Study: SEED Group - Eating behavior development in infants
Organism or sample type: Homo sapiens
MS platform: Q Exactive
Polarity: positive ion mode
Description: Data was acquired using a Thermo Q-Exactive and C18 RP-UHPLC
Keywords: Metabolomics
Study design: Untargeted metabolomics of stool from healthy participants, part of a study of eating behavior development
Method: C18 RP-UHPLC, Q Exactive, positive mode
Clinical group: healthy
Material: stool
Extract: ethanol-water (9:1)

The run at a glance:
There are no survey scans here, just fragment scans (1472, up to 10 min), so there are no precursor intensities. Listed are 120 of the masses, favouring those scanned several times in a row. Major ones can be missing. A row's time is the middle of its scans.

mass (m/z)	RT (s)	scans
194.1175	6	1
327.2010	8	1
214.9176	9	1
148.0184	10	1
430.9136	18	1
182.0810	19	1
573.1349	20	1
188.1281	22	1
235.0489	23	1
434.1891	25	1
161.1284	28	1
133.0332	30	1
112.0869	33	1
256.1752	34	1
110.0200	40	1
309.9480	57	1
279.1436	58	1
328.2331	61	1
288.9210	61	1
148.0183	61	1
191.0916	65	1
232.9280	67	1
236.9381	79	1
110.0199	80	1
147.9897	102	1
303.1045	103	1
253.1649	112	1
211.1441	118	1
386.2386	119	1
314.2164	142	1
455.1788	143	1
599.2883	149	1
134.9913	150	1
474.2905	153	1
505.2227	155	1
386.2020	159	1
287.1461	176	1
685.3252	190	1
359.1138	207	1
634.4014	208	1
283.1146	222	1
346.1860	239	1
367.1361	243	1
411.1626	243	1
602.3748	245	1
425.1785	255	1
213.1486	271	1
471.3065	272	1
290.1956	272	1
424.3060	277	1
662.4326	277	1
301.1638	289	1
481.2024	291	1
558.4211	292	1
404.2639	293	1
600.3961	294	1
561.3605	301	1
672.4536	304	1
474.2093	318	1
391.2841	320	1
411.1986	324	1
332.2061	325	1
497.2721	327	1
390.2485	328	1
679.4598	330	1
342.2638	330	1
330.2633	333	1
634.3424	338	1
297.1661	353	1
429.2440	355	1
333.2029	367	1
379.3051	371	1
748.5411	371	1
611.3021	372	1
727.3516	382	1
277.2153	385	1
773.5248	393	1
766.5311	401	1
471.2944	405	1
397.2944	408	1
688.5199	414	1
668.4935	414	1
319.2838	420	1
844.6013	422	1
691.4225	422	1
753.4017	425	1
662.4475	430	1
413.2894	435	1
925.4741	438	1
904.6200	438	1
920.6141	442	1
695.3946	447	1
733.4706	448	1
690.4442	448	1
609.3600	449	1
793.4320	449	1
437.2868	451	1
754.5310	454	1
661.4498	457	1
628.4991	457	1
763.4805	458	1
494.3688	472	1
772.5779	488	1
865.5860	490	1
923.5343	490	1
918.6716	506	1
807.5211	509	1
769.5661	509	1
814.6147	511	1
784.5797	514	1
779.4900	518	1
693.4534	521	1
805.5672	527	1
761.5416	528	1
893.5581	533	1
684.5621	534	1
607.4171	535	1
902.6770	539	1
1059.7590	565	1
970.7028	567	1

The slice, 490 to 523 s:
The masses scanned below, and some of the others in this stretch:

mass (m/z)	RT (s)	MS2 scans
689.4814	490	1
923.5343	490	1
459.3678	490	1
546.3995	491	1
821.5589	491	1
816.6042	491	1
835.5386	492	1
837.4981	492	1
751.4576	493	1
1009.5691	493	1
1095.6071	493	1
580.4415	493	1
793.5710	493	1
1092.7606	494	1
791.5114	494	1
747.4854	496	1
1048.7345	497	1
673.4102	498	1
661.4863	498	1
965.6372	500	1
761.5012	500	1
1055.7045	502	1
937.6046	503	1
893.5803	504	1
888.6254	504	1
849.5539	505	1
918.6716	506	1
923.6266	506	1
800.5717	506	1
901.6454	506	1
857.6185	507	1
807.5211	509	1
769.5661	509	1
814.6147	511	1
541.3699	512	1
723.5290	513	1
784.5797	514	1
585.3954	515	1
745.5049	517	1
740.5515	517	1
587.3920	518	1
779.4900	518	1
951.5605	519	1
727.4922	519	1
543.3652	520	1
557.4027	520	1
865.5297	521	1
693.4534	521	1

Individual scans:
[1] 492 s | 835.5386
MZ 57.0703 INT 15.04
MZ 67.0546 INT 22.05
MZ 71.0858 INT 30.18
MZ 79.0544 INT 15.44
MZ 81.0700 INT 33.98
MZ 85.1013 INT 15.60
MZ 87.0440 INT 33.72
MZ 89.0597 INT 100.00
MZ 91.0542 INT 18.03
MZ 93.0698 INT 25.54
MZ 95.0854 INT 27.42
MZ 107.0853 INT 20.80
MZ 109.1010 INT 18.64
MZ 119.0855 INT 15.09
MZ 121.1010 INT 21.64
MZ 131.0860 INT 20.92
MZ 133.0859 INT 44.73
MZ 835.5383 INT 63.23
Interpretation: Low-mass fragments fit 131.0860 C10H11+, 121.1010 C9H13+, 119.0855 C9H11+, 109.1010 C8H13+, 107.0853 C8H11+, 95.0854 C7H11+, 93.0698 C7H9+, 91.0542 C7H7+, 89.0597 C4H9O2+, 87.0440 C4H7O2+, 85.1013 C6H13+, 81.0700 C6H9+, 79.0544 C6H7+, 71.0858 C5H11+, 67.0546 C5H7+, 57.0703 C4H9+. Commonly read as 91.0542 (benzyl or tropylium), 89.0597 (polyethylene glycol unit), though other structures fit. No formula scored well. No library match.

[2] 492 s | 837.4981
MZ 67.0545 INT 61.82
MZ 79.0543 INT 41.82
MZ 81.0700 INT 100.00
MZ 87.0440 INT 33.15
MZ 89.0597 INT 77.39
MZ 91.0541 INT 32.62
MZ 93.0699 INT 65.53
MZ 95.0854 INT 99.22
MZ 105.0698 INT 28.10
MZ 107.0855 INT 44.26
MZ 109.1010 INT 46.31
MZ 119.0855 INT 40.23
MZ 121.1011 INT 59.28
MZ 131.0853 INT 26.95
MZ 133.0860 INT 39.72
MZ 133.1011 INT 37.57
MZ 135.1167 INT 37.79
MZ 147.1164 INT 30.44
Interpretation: Low-mass fragments fit 147.1164 C11H15+, 135.1167 C10H15+, 131.0853 C10H11+, 121.1011 C9H13+, 119.0855 C9H11+, 109.1010 C8H13+, 107.0855 C8H11+, 105.0698 C8H9+, 95.0854 C7H11+, 93.0699 C7H9+, 91.0541 C7H7+, 89.0597 C4H9O2+, 87.0440 C4H7O2+, 81.0700 C6H9+, 79.0543 C6H7+, 67.0545 C5H7+. Commonly read as 91.0541 (benzyl or tropylium), 89.0597 (polyethylene glycol unit), though other structures fit. No formula scored well. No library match.

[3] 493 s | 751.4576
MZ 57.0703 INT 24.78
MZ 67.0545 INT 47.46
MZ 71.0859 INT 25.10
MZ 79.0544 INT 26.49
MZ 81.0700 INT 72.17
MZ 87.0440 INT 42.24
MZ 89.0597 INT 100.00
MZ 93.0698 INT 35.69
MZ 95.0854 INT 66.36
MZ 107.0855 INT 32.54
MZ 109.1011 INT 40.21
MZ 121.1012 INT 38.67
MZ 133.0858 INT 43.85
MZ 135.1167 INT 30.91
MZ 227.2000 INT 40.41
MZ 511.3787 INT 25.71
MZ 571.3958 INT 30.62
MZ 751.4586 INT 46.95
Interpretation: Neutral losses: C6H12O6 to 571.3958. Low-mass fragments fit 135.1167 C10H15+, 121.1012 C9H13+, 109.1011 C8H13+, 107.0855 C8H11+, 95.0854 C7H11+, 93.0698 C7H9+, 89.0597 C4H9O2+, 87.0440 C4H7O2+, 81.0700 C6H9+, 79.0544 C6H7+, 71.0859 C5H11+, 67.0545 C5H7+, 57.0703 C4H9+. Commonly read as 89.0597 (polyethylene glycol unit), though other structures fit. Formula candidates: C39H68NaO12+, score 0.11. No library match.

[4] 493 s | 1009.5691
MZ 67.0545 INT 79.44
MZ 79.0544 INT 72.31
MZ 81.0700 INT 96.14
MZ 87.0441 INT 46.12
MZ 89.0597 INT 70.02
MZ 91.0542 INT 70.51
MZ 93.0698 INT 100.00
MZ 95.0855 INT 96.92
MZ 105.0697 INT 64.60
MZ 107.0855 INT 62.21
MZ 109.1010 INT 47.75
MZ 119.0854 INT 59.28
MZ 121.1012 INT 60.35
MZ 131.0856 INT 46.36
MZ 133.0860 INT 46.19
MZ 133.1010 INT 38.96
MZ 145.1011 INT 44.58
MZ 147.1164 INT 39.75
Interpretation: Low-mass fragments fit 147.1164 C11H15+, 145.1011 C11H13+, 131.0856 C10H11+, 121.1012 C9H13+, 119.0854 C9H11+, 109.1010 C8H13+, 107.0855 C8H11+, 105.0697 C8H9+, 95.0855 C7H11+, 93.0698 C7H9+, 91.0542 C7H7+, 89.0597 C4H9O2+, 87.0441 C4H7O2+, 81.0700 C6H9+, 79.0544 C6H7+, 67.0545 C5H7+. Commonly read as 91.0542 (benzyl or tropylium), 89.0597 (polyethylene glycol unit), though other structures fit. No formula scored well. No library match.

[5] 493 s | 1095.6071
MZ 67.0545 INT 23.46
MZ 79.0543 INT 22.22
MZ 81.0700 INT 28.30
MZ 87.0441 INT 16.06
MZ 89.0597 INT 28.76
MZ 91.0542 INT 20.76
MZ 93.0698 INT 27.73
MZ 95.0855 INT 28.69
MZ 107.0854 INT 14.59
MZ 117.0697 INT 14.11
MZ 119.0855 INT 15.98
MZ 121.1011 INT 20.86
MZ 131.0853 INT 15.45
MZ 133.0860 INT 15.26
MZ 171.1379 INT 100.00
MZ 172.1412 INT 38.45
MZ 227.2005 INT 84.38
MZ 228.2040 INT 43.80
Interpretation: Low-mass fragments fit 131.0853 C10H11+, 121.1011 C9H13+, 119.0855 C9H11+, 117.0697 C9H9+, 107.0854 C8H11+, 95.0855 C7H11+, 93.0698 C7H9+, 91.0542 C7H7+, 89.0597 C4H9O2+, 87.0441 C4H7O2+, 81.0700 C6H9+, 79.0543 C6H7+, 67.0545 C5H7+. Commonly read as 91.0542 (benzyl or tropylium), 89.0597 (polyethylene glycol unit), though other structures fit. No formula scored well. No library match.

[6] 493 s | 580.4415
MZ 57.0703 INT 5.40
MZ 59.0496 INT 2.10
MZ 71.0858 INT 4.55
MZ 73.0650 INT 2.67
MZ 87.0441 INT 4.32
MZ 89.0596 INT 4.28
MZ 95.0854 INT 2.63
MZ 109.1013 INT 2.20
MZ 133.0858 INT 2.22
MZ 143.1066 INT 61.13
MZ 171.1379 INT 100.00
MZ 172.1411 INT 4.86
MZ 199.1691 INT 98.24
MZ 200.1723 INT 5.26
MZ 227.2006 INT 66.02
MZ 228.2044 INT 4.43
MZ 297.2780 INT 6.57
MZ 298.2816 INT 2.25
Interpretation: [M+NH4]+ of C30H58O9, probably CCCCCCCCCC(=O)OCCOCCOCCOCCOCCOCCOC(=O)CCCCCCC.
Possible structures for C30H58O9 [M+NH4]+ (probability):
  CCCCCCCCCC(=O)OCCOCCOCCOCCOCCOCCOC(=O)CCCCCCC, p=0.74
  CCCCCCCCCC(=O)OCCOCCOCCOCCOCCOCCOC(=O)C(CC)CCCC, p=0.06
  none of these, p=0.20
Peaks:
  57.0703 C4H9+ (*CCCC)
  71.0858 C5H11+ (*CCCCC)
  87.0441 C4H7O2+
  89.0596 C4H9O2+
  143.1066 C8H15O2+ (*OC(=O)CCCCCCC)
  171.1379 C10H19O2+
  199.1691 C12H23O2+ (*CCOC(=O)CCCCCCCCC)
  227.2006 C14H27O2+
  297.2780 C19H37O2+

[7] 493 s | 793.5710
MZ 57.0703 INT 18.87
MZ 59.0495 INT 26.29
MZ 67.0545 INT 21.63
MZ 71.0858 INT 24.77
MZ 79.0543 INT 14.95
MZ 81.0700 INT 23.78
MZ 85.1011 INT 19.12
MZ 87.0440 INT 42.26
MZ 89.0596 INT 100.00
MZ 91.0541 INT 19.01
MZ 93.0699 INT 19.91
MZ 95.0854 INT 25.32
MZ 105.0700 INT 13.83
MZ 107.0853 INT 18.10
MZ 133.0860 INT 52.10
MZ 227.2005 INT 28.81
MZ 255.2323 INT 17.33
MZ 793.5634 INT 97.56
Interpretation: Low-mass fragments fit 107.0853 C8H11+, 105.0700 C8H9+, 95.0854 C7H11+, 93.0699 C7H9+, 91.0541 C7H7+, 89.0596 C4H9O2+, 87.0440 C4H7O2+, 85.1011 C6H13+, 81.0700 C6H9+, 79.0543 C6H7+, 71.0858 C5H11+, 67.0545 C5H7+, 59.0495 C3H7O+, 57.0703 C4H9+. Commonly read as 91.0541 (benzyl or tropylium), 89.0596 (polyethylene glycol unit), though other structures fit. No formula scored well. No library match.

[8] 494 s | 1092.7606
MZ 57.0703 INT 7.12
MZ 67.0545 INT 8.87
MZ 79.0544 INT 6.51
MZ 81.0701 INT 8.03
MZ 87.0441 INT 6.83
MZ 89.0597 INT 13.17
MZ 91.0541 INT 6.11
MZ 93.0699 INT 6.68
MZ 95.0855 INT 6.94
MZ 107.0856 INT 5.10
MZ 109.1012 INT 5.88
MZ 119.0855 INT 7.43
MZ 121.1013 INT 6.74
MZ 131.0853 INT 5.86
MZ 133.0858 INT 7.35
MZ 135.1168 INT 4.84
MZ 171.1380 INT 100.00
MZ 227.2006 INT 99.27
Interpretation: Ion formula probably C54H110NO20+.
Possible structures for C54H106O20 [M+NH4]+ (probability):
  CCCCCCCCCCCC(=O)OCCOCCOCCOCCOCCOCCOCCOCCOCCOCCOCCOCCOCCOCCOCCOCCOCCOC(=O)CCCCCCC (in silico), p=0.14
  CCCCCCCCCCCC(=O)OCCOCCOCCOCCOCCOCCOCCOCCOCCOCCOCCOCCOCCOCCOCCOCCOCCOC(=O)C(CC)CCCC (in silico), p=0.03
  none of these, p=0.83
Peaks:
  57.0703 C4H9+
  67.0545 C5H7+
  79.0544 C6H7+
  81.0701 C6H9+
  87.0441 C4H7O2+
  89.0597 C4H9O2+
  91.0541 C7H7+
  93.0699 C7H9+
  95.0855 C7H11+
  107.0856 C8H11+
  109.1012 C8H13+
  119.0855 C9H11+
  121.1013 C9H13+
  131.0853 C10H11+
  135.1168 C10H15+
  171.1380 C10H19O2+
  227.2006 C14H27O2+

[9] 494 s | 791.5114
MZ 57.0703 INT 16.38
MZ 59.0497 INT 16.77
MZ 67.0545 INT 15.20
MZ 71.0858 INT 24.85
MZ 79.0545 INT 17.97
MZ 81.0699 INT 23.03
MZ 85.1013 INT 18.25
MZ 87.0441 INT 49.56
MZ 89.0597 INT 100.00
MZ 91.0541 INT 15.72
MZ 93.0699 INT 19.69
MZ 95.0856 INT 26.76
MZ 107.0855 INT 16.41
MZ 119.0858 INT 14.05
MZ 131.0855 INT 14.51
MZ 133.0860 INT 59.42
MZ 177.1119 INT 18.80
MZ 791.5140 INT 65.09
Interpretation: Low-mass fragments fit 131.0855 C10H11+, 119.0858 C9H11+, 107.0855 C8H11+, 95.0856 C7H11+, 93.0699 C7H9+, 91.0541 C7H7+, 89.0597 C4H9O2+, 87.0441 C4H7O2+, 85.1013 C6H13+, 81.0699 C6H9+, 79.0545 C6H7+, 71.0858 C5H11+, 67.0545 C5H7+, 59.0497 C3H7O+, 57.0703 C4H9+. Commonly read as 91.0541 (benzyl or tropylium), 89.0597 (polyethylene glycol unit), though other structures fit. No formula scored well. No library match.

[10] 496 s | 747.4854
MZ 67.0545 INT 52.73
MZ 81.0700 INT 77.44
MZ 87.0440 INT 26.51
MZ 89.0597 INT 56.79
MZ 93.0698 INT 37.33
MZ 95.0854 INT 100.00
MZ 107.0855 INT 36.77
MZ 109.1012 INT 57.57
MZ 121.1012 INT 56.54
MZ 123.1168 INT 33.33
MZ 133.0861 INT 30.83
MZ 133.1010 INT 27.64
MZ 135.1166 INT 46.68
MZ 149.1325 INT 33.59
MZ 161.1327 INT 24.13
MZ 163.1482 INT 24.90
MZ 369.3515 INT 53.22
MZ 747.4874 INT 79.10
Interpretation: Low-mass fragments fit 163.1482 C12H19+, 161.1327 C12H17+, 149.1325 C11H17+, 135.1166 C10H15+, 123.1168 C9H15+, 121.1012 C9H13+, 109.1012 C8H13+, 107.0855 C8H11+, 95.0854 C7H11+, 93.0698 C7H9+, 89.0597 C4H9O2+, 87.0440 C4H7O2+, 81.0700 C6H9+, 67.0545 C5H7+. Commonly read as 89.0597 (polyethylene glycol unit), though other structures fit. Formula candidates: C39H71O13+, score 0.11. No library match.

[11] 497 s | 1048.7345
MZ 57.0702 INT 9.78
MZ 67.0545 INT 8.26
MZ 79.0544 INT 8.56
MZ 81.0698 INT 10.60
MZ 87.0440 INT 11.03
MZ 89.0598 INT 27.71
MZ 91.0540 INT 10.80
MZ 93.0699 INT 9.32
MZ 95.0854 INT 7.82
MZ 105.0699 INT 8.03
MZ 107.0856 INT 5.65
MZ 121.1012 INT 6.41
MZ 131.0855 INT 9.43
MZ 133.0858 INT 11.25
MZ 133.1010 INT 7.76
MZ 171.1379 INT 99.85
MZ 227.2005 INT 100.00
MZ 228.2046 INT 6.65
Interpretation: C52H106NO19+; most likely C52H102O19 as [M+NH4]+. No structure assigned.
Possible structures for C52H102O19 [M+NH4]+ (probability):
  CCCCCCCCCCCC(=O)OCCOCCOCCOCCOCCOCCOCCOCCOCCOCCOCCOCCOCCOCCOCCOCCOC(=O)CCCCCCC (in silico), p=0.19
  none of these, p=0.81
Peaks:
  57.0702 C4H9+
  67.0545 C5H7+
  79.0544 C6H7+
  81.0698 C6H9+
  87.0440 C4H7O2+
  89.0598 C4H9O2+
  91.0540 C7H7+
  93.0699 C7H9+
  95.0854 C7H11+
  105.0699 C8H9+
  107.0856 C8H11+
  121.1012 C9H13+
  131.0855 C10H11+
  171.1379 C10H19O2+
  227.2005 C14H27O2+

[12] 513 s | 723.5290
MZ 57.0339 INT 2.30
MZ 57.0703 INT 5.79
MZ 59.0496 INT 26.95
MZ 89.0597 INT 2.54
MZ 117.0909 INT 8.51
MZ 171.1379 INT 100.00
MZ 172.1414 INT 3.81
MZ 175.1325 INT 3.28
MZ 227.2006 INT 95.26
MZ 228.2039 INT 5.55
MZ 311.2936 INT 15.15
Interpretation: Low-mass fragments fit 59.0496 C3H7O+, 57.0703 C4H9+. Formula candidates: C42H76O7P+, score 0.28. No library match.

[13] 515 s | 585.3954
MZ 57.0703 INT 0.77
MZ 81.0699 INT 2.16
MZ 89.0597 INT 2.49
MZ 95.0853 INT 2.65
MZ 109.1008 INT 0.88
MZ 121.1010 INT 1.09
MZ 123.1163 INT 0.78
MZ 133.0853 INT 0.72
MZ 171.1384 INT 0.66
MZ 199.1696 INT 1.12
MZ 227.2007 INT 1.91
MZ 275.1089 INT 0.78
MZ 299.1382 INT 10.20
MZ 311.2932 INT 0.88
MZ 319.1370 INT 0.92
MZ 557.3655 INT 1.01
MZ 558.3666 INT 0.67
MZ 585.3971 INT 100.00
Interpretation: Ion formula probably C30H58NaO9+. A better scan would help confirm this.
Peaks:
  57.0703 C4H9+
  81.0699 C6H9+
  89.0597 C4H9O2+
  95.0853 C7H11+
  109.1008 C8H13+
  121.1010 C9H13+
  123.1163 C9H15+
  171.1384 C10H19O2+
  199.1696 C12H23O2+
  227.2007 C14H27O2+
  275.1089 C10H20NaO7+
  311.2932 C20H39O2+
  557.3655 C28H54NaO9+ (C2H4 lost)
  585.3971 precursor

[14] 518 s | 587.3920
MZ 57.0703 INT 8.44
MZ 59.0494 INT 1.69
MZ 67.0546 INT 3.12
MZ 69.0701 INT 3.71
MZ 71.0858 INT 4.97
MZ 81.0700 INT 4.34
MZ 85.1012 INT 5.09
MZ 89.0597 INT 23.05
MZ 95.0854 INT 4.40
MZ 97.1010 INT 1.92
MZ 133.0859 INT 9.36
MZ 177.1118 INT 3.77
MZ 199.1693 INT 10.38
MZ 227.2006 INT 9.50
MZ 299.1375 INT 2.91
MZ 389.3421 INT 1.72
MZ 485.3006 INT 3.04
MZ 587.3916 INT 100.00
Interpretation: Low-mass fragments fit 97.1010 C7H13+, 95.0854 C7H11+, 89.0597 C4H9O2+, 85.1012 C6H13+, 81.0700 C6H9+, 71.0858 C5H11+, 69.0701 C5H9+, 67.0546 C5H7+, 59.0494 C3H7O+, 57.0703 C4H9+. Commonly read as 89.0597 (polyethylene glycol unit), though other structures fit. Formula candidates: C33H56NaO7+, score 0.08. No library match.

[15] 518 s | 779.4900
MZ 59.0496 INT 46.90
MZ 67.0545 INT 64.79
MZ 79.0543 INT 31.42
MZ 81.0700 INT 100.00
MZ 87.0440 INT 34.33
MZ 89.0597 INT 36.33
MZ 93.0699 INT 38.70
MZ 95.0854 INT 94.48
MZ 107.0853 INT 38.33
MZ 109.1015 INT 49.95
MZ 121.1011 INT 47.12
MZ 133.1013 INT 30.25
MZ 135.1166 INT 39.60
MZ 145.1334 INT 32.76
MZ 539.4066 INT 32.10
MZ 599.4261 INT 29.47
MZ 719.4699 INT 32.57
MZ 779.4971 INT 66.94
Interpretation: Neutral losses: C2H4O2 to 719.4699, C6H12O6 to 599.4261. Low-mass fragments fit 135.1166 C10H15+, 121.1011 C9H13+, 109.1015 C8H13+, 107.0853 C8H11+, 95.0854 C7H11+, 93.0699 C7H9+, 89.0597 C4H9O2+, 87.0440 C4H7O2+, 81.0700 C6H9+, 79.0543 C6H7+, 67.0545 C5H7+, 59.0496 C3H7O+. Commonly read as 89.0597 (polyethylene glycol unit), though other structures fit. No formula scored well. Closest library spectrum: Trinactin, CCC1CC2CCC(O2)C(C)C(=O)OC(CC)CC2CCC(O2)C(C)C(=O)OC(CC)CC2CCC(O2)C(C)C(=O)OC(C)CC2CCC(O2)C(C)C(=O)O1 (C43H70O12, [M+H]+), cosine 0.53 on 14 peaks; too weak to name it.

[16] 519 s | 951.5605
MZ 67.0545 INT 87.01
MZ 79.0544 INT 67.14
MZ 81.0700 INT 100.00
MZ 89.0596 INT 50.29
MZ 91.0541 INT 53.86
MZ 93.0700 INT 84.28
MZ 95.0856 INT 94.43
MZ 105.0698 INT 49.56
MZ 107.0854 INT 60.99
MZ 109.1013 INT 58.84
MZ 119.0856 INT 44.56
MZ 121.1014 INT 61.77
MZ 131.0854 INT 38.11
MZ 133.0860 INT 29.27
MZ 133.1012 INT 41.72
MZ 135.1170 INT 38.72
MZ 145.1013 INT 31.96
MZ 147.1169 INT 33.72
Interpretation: Low-mass fragments fit 147.1169 C11H15+, 145.1013 C11H13+, 135.1170 C10H15+, 131.0854 C10H11+, 121.1014 C9H13+, 119.0856 C9H11+, 109.1013 C8H13+, 107.0854 C8H11+, 105.0698 C8H9+, 95.0856 C7H11+, 93.0700 C7H9+, 91.0541 C7H7+, 89.0596 C4H9O2+, 81.0700 C6H9+, 79.0544 C6H7+, 67.0545 C5H7+. Commonly read as 91.0541 (benzyl or tropylium), 89.0596 (polyethylene glycol unit), though other structures fit. No formula scored well. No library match.

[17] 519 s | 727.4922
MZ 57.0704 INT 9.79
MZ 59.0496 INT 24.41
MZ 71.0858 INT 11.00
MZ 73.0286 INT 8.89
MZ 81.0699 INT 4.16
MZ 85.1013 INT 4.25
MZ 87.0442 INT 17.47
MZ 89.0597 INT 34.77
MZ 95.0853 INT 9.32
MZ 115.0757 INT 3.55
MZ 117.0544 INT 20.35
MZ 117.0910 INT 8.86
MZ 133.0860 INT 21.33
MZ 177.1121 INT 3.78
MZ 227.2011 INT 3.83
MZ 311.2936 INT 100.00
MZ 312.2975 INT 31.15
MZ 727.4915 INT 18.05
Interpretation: Low-mass fragments fit 117.0544 C5H9O3+, 95.0853 C7H11+, 89.0597 C4H9O2+, 87.0442 C4H7O2+, 73.0286 C3H5O2+, 71.0858 C5H11+, 59.0496 C3H7O+, 57.0704 C4H9+. Commonly read as 89.0597 (polyethylene glycol unit), though other structures fit. No formula scored well. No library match.

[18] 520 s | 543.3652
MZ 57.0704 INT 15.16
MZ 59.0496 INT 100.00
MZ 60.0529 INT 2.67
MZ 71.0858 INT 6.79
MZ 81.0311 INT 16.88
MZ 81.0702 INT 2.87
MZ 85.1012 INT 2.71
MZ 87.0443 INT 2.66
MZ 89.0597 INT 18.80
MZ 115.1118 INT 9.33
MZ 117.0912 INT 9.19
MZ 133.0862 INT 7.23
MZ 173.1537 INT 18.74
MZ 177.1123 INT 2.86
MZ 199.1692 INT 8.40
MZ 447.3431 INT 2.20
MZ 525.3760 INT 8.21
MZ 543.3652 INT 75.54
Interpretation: Ion formula probably C33H51O6+. This spectrum alone may not be enough to confirm it.
Peaks:
  57.0704 C4H9+
  59.0496 C3H7O+
  71.0858 C5H11+
  115.1118 C7H15O+
  117.0912 C6H13O2+
  173.1537 C10H21O2+
  199.1692 C12H23O2+
  543.3652 precursor

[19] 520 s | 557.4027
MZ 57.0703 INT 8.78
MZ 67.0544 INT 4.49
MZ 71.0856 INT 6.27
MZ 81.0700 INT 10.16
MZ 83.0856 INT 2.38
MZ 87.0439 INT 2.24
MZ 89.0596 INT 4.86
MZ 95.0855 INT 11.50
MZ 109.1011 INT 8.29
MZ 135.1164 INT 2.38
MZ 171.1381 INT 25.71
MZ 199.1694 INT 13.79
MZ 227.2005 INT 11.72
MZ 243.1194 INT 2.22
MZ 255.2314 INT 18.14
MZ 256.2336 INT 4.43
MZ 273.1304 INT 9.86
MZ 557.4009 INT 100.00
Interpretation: Low-mass fragments fit 135.1164 C10H15+, 109.1011 C8H13+, 95.0855 C7H11+, 89.0596 C4H9O2+, 87.0439 C4H7O2+, 83.0856 C6H11+, 81.0700 C6H9+, 71.0856 C5H11+, 67.0544 C5H7+, 57.0703 C4H9+. Commonly read as 89.0596 (polyethylene glycol unit), though other structures fit. Formula candidates: C35H57O3S+, score 0.26. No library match.

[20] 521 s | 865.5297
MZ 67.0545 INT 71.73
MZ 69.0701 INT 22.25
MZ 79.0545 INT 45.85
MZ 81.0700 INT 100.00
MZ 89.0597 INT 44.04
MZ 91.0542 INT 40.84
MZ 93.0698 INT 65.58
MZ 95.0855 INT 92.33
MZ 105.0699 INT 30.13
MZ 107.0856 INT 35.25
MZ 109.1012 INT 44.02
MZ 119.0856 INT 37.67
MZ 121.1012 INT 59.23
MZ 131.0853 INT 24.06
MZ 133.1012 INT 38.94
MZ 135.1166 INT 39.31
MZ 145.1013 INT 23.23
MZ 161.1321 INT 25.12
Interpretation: Low-mass fragments fit 161.1321 C12H17+, 145.1013 C11H13+, 135.1166 C10H15+, 131.0853 C10H11+, 121.1012 C9H13+, 119.0856 C9H11+, 109.1012 C8H13+, 107.0856 C8H11+, 105.0699 C8H9+, 95.0855 C7H11+, 93.0698 C7H9+, 91.0542 C7H7+, 89.0597 C4H9O2+, 81.0700 C6H9+, 79.0545 C6H7+, 69.0701 C5H9+, 67.0545 C5H7+. Commonly read as 91.0542 (benzyl or tropylium), 89.0597 (polyethylene glycol unit), though other structures fit. No formula scored well. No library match.

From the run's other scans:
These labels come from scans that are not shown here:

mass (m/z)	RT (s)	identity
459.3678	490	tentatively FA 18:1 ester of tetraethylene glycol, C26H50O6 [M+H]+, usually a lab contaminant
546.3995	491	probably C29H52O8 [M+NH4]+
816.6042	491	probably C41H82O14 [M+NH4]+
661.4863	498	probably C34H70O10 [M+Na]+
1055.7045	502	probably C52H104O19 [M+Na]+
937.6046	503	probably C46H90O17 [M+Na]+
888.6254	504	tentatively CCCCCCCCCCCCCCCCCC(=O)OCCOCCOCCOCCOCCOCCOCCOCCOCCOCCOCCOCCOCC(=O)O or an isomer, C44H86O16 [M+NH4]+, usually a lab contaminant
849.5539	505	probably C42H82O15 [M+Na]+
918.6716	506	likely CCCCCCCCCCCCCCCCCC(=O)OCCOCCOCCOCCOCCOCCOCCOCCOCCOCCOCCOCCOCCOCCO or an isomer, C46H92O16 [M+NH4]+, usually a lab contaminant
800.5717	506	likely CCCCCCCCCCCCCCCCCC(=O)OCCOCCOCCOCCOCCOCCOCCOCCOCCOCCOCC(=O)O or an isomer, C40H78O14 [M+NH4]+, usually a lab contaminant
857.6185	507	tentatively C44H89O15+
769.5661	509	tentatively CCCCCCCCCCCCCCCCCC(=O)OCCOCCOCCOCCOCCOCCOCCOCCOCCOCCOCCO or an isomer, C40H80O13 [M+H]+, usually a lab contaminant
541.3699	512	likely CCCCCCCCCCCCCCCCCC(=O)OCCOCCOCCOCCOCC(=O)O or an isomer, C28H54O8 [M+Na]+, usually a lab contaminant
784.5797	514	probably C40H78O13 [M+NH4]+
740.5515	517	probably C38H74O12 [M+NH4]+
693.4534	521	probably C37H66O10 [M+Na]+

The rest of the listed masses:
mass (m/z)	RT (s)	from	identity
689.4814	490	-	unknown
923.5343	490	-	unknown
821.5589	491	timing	probably [M+Na]+ of the molecule that gives 816.6042 (C41H82O14)
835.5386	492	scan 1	unknown
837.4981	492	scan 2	unknown
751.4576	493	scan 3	unknown
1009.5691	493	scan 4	unknown
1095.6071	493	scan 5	unknown
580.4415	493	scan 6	likely CCCCCCCCCC(=O)OCCOCCOCCOCCOCCOCCOC(=O)CCCCCCC, C30H58O9 [M+NH4]+, usually a lab contaminant
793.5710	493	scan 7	unknown
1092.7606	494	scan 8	tentatively C54H110NO20+
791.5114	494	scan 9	unknown
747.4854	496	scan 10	unknown
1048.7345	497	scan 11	probably C52H102O19 [M+NH4]+
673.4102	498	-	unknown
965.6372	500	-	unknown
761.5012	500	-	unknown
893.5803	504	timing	probably [M+Na]+ of the molecule that gives 888.6254 (C44H86O16), usually a lab contaminant
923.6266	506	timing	probably [M+Na]+ of the molecule that gives 918.6716 (C46H92O16), usually a lab contaminant
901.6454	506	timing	probably [M+H]+ of the molecule that gives 918.6716 (C46H92O16), usually a lab contaminant
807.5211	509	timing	probably [M+K]+ of the molecule that gives 769.5661 (C40H80O13), usually a lab contaminant
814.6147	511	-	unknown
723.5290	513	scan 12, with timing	probably [M+H]+ of the molecule that gives 740.5515 (C38H74O12)
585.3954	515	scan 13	tentatively C30H58NaO9+
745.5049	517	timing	probably [M+Na]+ of the molecule that gives 740.5515 (C38H74O12)
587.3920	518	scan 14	unknown
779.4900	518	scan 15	unknown
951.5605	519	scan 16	unknown
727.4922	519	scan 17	unknown
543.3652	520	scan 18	tentatively C33H51O6+
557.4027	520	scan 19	unknown
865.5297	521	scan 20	unknown

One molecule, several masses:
- At 491 s, 2 masses probably come from one molecule, C41H82O14: 816.6042 [M+NH4]+ and 821.5589 [M+Na]+.
- At 504 s, 2 masses probably come from one molecule, tentatively CCCCCCCCCCCCCCCCCC(=O)OCCOCCOCCOCCOCCOCCOCCOCCOCCOCCOCCOCCOCC(=O)O or an isomer (C44H86O16), usually a lab contaminant: 888.6254 [M+NH4]+ and 893.5803 [M+Na]+.
- At 506 s, 3 masses probably come from one molecule, likely CCCCCCCCCCCCCCCCCC(=O)OCCOCCOCCOCCOCCOCCOCCOCCOCCOCCOCCOCCOCCOCCO or an isomer (C46H92O16), usually a lab contaminant: 918.6716 [M+NH4]+, 901.6454 [M+H]+ and 923.6266 [M+Na]+.
- At 509 s, 2 masses probably come from one molecule, tentatively CCCCCCCCCCCCCCCCCC(=O)OCCOCCOCCOCCOCCOCCOCCOCCOCCOCCOCCO or an isomer (C40H80O13), usually a lab contaminant: 769.5661 [M+H]+ and 807.5211 [M+K]+.
- At 517 s, 3 masses probably come from one molecule, C38H74O12: 740.5515 [M+NH4]+, 723.5290 [M+H]+ and 745.5049 [M+Na]+.